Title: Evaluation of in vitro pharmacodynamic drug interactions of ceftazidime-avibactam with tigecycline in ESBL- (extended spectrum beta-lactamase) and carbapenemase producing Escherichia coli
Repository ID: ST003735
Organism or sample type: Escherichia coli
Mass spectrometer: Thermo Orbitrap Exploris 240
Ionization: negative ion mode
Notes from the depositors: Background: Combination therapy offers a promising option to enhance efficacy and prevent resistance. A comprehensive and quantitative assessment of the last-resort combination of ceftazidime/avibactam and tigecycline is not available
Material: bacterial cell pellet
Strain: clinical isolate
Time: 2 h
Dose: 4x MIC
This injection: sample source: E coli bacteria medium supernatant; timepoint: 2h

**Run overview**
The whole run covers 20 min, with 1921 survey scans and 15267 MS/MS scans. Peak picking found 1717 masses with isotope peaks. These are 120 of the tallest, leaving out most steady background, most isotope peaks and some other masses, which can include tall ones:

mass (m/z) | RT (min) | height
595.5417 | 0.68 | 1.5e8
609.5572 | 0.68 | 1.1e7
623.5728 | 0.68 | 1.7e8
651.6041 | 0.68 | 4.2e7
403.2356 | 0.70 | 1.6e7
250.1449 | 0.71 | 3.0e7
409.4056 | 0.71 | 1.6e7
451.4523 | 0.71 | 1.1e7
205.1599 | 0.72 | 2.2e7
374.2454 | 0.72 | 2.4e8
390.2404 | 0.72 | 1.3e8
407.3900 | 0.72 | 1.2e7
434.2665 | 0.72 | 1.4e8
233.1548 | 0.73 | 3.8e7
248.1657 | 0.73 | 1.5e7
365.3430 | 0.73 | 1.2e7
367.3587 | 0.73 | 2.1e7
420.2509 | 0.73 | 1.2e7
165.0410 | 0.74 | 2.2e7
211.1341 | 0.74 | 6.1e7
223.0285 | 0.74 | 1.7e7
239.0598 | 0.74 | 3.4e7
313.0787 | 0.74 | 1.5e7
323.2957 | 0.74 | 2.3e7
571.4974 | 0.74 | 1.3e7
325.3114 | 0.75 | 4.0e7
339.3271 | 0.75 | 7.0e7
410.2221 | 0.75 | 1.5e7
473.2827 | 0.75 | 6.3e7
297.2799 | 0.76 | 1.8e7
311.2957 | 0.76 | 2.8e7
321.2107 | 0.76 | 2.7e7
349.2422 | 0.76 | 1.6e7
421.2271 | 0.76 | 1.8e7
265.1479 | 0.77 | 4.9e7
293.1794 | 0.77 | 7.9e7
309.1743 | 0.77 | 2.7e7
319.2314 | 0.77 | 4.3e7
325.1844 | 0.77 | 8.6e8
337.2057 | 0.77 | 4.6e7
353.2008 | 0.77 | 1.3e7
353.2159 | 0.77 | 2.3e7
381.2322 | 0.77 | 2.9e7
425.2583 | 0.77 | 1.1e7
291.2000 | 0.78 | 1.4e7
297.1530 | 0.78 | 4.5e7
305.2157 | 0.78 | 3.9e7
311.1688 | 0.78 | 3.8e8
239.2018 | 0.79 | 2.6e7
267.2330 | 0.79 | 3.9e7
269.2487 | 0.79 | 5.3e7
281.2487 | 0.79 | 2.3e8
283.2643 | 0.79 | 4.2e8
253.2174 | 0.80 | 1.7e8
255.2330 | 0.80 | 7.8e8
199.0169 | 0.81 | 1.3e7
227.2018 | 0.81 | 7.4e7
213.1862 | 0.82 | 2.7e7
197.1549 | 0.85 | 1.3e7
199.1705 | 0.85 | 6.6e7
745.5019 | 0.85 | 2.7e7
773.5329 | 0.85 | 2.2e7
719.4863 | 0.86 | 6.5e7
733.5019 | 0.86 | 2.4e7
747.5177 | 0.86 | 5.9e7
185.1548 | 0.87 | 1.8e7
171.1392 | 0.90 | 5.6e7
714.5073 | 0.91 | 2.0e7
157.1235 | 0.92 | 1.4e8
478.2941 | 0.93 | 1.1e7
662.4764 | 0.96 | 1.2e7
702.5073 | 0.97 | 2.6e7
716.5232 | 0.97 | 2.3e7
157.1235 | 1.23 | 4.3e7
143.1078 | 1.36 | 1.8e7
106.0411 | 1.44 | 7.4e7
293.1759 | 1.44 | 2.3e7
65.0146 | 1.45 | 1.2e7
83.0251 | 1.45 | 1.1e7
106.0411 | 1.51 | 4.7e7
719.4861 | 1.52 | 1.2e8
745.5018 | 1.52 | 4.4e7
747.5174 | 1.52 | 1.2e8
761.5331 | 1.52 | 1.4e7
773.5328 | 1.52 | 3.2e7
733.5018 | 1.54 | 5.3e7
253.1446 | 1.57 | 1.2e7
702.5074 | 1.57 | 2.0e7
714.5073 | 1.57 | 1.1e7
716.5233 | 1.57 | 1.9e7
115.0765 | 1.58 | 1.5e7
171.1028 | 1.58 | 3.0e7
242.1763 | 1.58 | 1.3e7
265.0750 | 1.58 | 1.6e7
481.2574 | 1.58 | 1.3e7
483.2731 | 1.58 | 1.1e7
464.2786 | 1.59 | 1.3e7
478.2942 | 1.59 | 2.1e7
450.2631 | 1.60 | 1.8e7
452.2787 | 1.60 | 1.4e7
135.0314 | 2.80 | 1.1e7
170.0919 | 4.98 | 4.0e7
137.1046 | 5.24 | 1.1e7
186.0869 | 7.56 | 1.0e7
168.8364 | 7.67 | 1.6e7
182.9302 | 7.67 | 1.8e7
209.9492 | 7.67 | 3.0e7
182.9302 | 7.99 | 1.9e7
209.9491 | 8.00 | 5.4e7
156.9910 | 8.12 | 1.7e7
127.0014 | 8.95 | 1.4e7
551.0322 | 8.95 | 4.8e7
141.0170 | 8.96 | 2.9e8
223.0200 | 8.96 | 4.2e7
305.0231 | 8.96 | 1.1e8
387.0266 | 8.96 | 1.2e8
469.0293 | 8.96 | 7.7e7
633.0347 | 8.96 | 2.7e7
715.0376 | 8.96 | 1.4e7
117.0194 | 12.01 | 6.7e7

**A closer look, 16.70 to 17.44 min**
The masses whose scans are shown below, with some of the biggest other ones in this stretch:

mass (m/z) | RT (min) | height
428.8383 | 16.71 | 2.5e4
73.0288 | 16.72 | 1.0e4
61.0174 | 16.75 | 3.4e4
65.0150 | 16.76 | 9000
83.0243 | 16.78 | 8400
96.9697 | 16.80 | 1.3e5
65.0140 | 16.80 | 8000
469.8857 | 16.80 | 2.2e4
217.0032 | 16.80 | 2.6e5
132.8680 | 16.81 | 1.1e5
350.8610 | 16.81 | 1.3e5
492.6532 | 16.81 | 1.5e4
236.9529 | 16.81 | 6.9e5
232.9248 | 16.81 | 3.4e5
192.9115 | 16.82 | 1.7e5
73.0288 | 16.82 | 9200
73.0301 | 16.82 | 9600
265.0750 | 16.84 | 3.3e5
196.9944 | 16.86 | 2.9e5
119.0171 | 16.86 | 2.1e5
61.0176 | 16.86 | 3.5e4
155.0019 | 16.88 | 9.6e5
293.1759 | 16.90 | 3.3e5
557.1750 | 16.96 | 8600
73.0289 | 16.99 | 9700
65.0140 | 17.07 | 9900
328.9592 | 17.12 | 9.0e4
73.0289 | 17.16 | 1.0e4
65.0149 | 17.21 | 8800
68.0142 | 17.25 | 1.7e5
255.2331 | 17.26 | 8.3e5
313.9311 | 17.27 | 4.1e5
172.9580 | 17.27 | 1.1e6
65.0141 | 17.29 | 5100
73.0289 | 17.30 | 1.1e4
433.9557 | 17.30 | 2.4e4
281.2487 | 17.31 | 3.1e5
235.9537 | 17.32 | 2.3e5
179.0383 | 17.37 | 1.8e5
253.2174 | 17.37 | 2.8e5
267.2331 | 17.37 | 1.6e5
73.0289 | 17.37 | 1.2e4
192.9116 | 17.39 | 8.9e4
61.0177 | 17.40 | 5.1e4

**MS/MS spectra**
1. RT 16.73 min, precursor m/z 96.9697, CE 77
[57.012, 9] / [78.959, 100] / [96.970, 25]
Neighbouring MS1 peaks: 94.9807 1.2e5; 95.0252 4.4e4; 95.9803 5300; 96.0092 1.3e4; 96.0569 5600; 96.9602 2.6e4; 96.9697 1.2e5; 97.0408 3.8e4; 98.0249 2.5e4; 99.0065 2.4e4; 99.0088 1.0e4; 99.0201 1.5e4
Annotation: The ion is CH2ClO3-. This scan alone may not settle the call.
Candidates for CH3ClO3 [M-H]-, with the chance of each:
- chloromethanetriol, OC(O)(O)Cl 22%
- none of these 78%
Peak assignments:
- m/z 78.959 CClO2- loss of H2O
- m/z 96.970 CH2ClO3- precursor

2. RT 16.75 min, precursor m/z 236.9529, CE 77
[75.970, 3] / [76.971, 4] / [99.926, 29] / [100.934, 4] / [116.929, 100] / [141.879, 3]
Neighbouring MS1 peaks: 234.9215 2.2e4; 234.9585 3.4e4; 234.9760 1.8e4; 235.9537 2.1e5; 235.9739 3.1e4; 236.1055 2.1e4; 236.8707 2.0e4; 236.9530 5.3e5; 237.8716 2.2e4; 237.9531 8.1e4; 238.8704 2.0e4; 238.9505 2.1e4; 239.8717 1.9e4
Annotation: Likely inorganic or metal-containing ion. This scan alone may not settle the call.

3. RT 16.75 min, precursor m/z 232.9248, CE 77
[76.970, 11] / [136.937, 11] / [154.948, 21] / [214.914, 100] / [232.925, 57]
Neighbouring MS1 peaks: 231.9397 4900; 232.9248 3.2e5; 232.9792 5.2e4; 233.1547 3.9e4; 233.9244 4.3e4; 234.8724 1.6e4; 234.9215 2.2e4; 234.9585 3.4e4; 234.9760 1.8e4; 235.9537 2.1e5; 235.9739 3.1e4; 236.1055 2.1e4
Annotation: Likely inorganic or metal-containing ion.

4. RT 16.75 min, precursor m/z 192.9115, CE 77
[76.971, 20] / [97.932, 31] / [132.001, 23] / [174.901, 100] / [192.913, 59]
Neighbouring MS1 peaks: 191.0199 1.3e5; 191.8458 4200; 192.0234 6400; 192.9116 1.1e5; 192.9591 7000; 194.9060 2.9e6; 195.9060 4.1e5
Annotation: Likely inorganic or metal-containing ion. This scan alone may not settle the call.

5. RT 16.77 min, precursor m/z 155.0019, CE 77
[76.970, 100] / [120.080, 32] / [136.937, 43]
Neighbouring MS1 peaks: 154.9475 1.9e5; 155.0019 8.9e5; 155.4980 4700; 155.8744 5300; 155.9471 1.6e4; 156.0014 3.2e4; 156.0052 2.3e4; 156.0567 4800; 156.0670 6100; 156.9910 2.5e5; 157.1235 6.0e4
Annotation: Best ion formula, uncertain: C3H7O5S-.
Candidates for C3H8O5S [M-H]-, with the chance of each:
- methyl 2,2-dihydroxyethanesulfonate, COS(=O)(=O)CC(O)O 15%
- 2-hydroxypropan-2-yl hydrogen sulfate, CC(C)(O)OS(=O)(=O)O 5%
- LLQ, O=S(=O)(O)CC(O)CO 3%
- none of these 77%
Peak assignments:
- m/z 76.970 CHO2S- loss of C2H6O3

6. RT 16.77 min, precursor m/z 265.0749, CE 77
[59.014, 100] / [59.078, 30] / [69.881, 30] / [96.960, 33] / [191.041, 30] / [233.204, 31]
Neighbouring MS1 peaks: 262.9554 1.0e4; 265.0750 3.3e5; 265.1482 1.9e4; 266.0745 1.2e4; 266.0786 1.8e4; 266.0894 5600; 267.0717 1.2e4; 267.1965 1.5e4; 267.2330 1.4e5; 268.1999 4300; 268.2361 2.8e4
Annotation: Best ion formula, uncertain: C10H17O6S-.
Peak assignments:
- m/z 59.014 C2H3O2-
- m/z 96.960 HO4S- loss of C10H16O2

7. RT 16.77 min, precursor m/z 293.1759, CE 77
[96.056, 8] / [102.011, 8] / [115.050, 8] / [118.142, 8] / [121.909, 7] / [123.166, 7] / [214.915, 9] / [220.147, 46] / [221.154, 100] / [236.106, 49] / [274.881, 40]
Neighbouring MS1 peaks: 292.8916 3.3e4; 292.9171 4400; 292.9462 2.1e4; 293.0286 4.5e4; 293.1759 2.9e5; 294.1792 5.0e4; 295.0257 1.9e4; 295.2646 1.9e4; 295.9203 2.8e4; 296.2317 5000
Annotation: Ranked ion formulas (unconfirmed): C17H25O4- 0.78.

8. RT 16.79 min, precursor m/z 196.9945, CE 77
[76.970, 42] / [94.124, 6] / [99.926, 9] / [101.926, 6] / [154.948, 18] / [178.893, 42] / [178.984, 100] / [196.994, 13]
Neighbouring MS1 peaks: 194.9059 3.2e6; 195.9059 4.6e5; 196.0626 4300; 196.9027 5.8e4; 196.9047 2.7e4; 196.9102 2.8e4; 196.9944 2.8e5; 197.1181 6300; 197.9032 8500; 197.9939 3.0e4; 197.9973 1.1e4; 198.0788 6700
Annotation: Likely inorganic or metal-containing ion.

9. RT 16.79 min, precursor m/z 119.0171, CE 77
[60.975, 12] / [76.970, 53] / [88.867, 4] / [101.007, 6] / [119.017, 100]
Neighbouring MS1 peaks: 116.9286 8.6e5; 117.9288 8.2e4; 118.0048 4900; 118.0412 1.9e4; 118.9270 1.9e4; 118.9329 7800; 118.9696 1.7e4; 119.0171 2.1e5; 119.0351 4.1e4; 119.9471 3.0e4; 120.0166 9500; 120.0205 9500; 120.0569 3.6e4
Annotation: Best ion formula, uncertain: C4H7O2S-. Class: Sulfonyls.
Peak assignments:
- m/z 60.975 CHOS- loss of C3H6O
- m/z 76.970 CHO2S- loss of C3H6
- m/z 101.007 C4H5OS- loss of H2O
- m/z 119.017 C4H7O2S- precursor

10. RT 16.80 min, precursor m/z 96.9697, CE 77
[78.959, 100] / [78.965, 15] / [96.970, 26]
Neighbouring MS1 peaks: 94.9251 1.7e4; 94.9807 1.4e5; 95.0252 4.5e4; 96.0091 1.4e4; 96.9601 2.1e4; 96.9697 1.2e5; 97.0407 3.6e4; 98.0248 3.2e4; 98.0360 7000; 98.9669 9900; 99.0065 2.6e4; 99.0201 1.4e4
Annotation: Best ion formula, uncertain: CH2ClO3-. This scan alone may not settle the call.
Candidates for CH3ClO3 [M-H]-, with the chance of each:
- chloromethanetriol, OC(O)(O)Cl 21%
- none of these 79%
Peak assignments:
- m/z 78.959 CClO2- loss of H2O
- m/z 96.970 CH2ClO3- precursor

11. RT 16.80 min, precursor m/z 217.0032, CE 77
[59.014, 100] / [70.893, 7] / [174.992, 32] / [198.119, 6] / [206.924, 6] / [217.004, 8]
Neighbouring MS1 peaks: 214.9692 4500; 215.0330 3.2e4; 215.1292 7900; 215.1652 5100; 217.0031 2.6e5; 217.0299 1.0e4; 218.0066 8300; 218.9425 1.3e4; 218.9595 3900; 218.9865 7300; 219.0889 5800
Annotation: Ranked ion formulas (unconfirmed): C4H11O6P2- 0.43. Mass differences fit C2H2O to 174.992.

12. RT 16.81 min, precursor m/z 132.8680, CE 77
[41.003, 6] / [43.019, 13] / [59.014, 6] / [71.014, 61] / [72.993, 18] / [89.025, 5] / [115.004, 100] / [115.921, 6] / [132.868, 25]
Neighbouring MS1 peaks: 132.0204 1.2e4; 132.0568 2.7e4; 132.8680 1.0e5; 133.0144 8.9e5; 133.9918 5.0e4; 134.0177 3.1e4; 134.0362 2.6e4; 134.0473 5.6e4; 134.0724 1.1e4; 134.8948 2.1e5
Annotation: No confident match or formula. The spectrum may be mixed.

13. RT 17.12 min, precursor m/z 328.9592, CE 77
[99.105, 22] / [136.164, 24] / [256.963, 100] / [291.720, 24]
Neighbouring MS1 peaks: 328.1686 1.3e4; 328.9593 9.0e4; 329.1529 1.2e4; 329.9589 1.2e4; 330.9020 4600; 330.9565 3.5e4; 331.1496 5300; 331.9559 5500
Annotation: Likely inorganic or metal-containing ion.

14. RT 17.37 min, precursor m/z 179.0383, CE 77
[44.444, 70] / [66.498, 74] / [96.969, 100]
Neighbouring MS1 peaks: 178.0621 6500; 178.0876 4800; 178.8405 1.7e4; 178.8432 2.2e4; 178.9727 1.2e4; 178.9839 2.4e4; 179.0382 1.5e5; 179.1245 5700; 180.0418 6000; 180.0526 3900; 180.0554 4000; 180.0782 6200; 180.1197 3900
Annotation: Best ion formula, uncertain: C6H11O4S-. This scan alone may not settle the call. Some main peaks are unassigned, so the spectrum may be mixed.

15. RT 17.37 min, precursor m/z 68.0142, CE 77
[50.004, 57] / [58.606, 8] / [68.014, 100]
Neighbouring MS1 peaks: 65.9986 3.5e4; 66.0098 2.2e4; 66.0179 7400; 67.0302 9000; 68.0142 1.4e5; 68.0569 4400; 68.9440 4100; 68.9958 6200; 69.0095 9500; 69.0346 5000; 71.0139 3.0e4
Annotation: Likely formula C3H3NO ([M-H]-, ion C3H2NO-). This scan alone may not settle the call.
Peak assignments:
- m/z 50.004 C3N- loss of H2O
- m/z 68.014 C3H2NO- precursor

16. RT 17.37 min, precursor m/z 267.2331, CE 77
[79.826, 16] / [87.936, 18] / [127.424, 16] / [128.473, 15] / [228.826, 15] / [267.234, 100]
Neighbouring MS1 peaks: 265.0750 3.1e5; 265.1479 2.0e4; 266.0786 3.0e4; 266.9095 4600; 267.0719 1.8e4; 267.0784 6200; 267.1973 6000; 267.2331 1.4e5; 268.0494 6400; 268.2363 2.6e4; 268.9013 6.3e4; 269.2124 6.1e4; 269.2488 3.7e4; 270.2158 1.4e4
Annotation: Best ion formula, uncertain: C17H31O2-. This scan alone may not settle the call.

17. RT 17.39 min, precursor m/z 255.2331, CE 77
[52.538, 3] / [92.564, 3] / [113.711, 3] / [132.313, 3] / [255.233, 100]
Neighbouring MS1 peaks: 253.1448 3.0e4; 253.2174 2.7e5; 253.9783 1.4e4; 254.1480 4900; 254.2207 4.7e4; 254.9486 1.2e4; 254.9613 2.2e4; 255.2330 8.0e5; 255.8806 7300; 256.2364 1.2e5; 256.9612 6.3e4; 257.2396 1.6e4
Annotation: The ion is C16H31O2-. This scan alone may not settle the call.

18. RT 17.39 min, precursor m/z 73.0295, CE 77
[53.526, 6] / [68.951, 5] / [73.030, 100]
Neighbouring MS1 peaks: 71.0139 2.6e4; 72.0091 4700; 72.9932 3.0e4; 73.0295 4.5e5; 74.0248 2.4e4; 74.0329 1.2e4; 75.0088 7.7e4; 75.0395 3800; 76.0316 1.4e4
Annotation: Best ion formula, uncertain: C3H5O2-. This scan alone may not settle the call.

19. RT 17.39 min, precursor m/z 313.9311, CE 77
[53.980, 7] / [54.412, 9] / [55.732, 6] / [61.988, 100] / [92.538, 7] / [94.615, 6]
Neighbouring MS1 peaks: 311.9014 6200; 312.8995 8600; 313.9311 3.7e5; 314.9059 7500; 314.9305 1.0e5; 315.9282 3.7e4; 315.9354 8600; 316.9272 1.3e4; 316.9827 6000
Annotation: Likely inorganic or metal-containing ion. This scan alone may not settle the call.

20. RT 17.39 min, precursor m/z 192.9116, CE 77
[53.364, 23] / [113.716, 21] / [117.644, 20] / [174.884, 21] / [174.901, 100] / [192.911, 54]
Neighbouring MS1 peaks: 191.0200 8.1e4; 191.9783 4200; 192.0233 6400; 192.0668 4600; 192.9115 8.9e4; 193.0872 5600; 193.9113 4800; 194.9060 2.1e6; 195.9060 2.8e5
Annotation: Likely inorganic or metal-containing ion. This scan alone may not settle the call.

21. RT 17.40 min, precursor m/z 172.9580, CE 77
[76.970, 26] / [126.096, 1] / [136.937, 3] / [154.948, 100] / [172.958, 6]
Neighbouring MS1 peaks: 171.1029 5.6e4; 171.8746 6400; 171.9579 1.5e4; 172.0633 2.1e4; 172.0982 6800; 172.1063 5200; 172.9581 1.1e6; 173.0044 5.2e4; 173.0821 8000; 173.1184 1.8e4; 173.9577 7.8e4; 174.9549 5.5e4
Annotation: Best ion formula, uncertain: C2H5O5S2-. This ion alone may not settle the call.
Peak assignments:
- m/z 76.970 CHO2S- loss of CH4O3S
- m/z 154.948 C2H3O4S2- loss of H2O
- m/z 172.958 C2H5O5S2- precursor

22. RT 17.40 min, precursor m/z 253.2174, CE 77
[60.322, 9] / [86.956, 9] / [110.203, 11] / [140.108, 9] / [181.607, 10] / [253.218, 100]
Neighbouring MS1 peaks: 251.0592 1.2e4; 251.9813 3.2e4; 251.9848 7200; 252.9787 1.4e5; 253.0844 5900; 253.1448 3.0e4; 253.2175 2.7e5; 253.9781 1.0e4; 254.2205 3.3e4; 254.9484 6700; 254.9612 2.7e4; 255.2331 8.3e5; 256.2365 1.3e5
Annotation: The ion is C16H29O2-. This scan alone may not settle the call.

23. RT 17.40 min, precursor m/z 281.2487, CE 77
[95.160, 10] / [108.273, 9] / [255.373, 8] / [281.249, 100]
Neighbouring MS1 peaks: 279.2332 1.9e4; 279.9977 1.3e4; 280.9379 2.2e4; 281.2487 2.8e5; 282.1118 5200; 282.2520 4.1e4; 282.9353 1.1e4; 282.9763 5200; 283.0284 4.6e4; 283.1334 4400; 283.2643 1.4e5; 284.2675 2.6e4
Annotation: The ion is C18H33O2-. This scan alone may not settle the call.

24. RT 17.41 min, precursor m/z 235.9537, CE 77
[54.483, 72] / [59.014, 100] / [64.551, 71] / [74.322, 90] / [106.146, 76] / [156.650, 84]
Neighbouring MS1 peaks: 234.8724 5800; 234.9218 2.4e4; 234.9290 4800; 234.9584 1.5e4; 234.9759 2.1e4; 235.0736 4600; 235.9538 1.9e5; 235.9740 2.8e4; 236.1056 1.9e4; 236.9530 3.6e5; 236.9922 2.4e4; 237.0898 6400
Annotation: Likely inorganic or metal-containing ion. This scan alone may not settle the call.

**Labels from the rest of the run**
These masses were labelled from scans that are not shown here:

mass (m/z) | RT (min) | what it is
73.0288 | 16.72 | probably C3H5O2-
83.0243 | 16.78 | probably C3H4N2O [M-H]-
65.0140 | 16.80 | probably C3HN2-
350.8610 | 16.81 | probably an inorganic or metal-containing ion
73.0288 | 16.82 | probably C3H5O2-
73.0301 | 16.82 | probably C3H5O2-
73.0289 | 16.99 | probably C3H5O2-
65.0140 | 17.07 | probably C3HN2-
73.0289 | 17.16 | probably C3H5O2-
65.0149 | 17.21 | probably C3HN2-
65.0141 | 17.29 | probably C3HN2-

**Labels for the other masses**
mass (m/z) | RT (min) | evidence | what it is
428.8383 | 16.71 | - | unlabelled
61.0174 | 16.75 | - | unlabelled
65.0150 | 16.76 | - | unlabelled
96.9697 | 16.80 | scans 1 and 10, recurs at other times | probably CH2ClO3- (perhaps background, or a peak's tail)
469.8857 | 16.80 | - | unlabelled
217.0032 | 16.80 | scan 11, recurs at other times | unlabelled (perhaps background, or a peak's tail)
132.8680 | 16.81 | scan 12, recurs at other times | unlabelled (perhaps background, or a peak's tail)
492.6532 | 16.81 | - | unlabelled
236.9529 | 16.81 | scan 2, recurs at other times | probably an inorganic or metal-containing ion (perhaps background, or a peak's tail)
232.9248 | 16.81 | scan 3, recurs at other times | probably an inorganic or metal-containing ion (perhaps background, or a peak's tail)
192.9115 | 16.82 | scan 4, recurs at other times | probably an inorganic or metal-containing ion (perhaps background, or a peak's tail)
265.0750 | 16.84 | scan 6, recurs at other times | tentatively C10H17O6S- (perhaps background, or a peak's tail)
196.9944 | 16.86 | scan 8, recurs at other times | probably an inorganic or metal-containing ion (perhaps background, or a peak's tail)
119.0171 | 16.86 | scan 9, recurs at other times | tentatively C4H7O2S- (perhaps background, or a peak's tail)
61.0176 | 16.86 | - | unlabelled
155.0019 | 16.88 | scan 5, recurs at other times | tentatively C3H7O5S- (perhaps background, or a peak's tail)
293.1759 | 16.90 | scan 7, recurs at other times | unlabelled (perhaps background, or a peak's tail)
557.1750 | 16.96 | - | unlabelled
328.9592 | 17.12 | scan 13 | probably an inorganic or metal-containing ion
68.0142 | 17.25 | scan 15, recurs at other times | probably C3H3NO [M-H]- (perhaps background, or a peak's tail)
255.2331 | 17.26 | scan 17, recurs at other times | probably C16H31O2- (perhaps background, or a peak's tail)
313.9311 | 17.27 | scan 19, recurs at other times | probably an inorganic or metal-containing ion (perhaps background, or a peak's tail)
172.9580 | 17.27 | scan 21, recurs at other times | tentatively C2H5O5S2- (perhaps background, or a peak's tail)
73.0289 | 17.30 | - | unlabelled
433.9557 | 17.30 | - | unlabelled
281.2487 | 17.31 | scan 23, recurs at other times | probably C18H33O2- (perhaps background, or a peak's tail)
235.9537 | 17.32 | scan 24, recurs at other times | probably an inorganic or metal-containing ion (perhaps background, or a peak's tail)
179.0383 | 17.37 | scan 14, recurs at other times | tentatively C6H11O4S- (the spectrum may be mixed) (perhaps background, or a peak's tail)
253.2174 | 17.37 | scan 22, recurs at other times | probably C16H29O2- (perhaps background, or a peak's tail)
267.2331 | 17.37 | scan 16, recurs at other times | tentatively C17H31O2- (perhaps background, or a peak's tail)
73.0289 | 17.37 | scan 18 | tentatively C3H5O2-
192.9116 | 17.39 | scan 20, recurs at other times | probably an inorganic or metal-containing ion (perhaps background, or a peak's tail)
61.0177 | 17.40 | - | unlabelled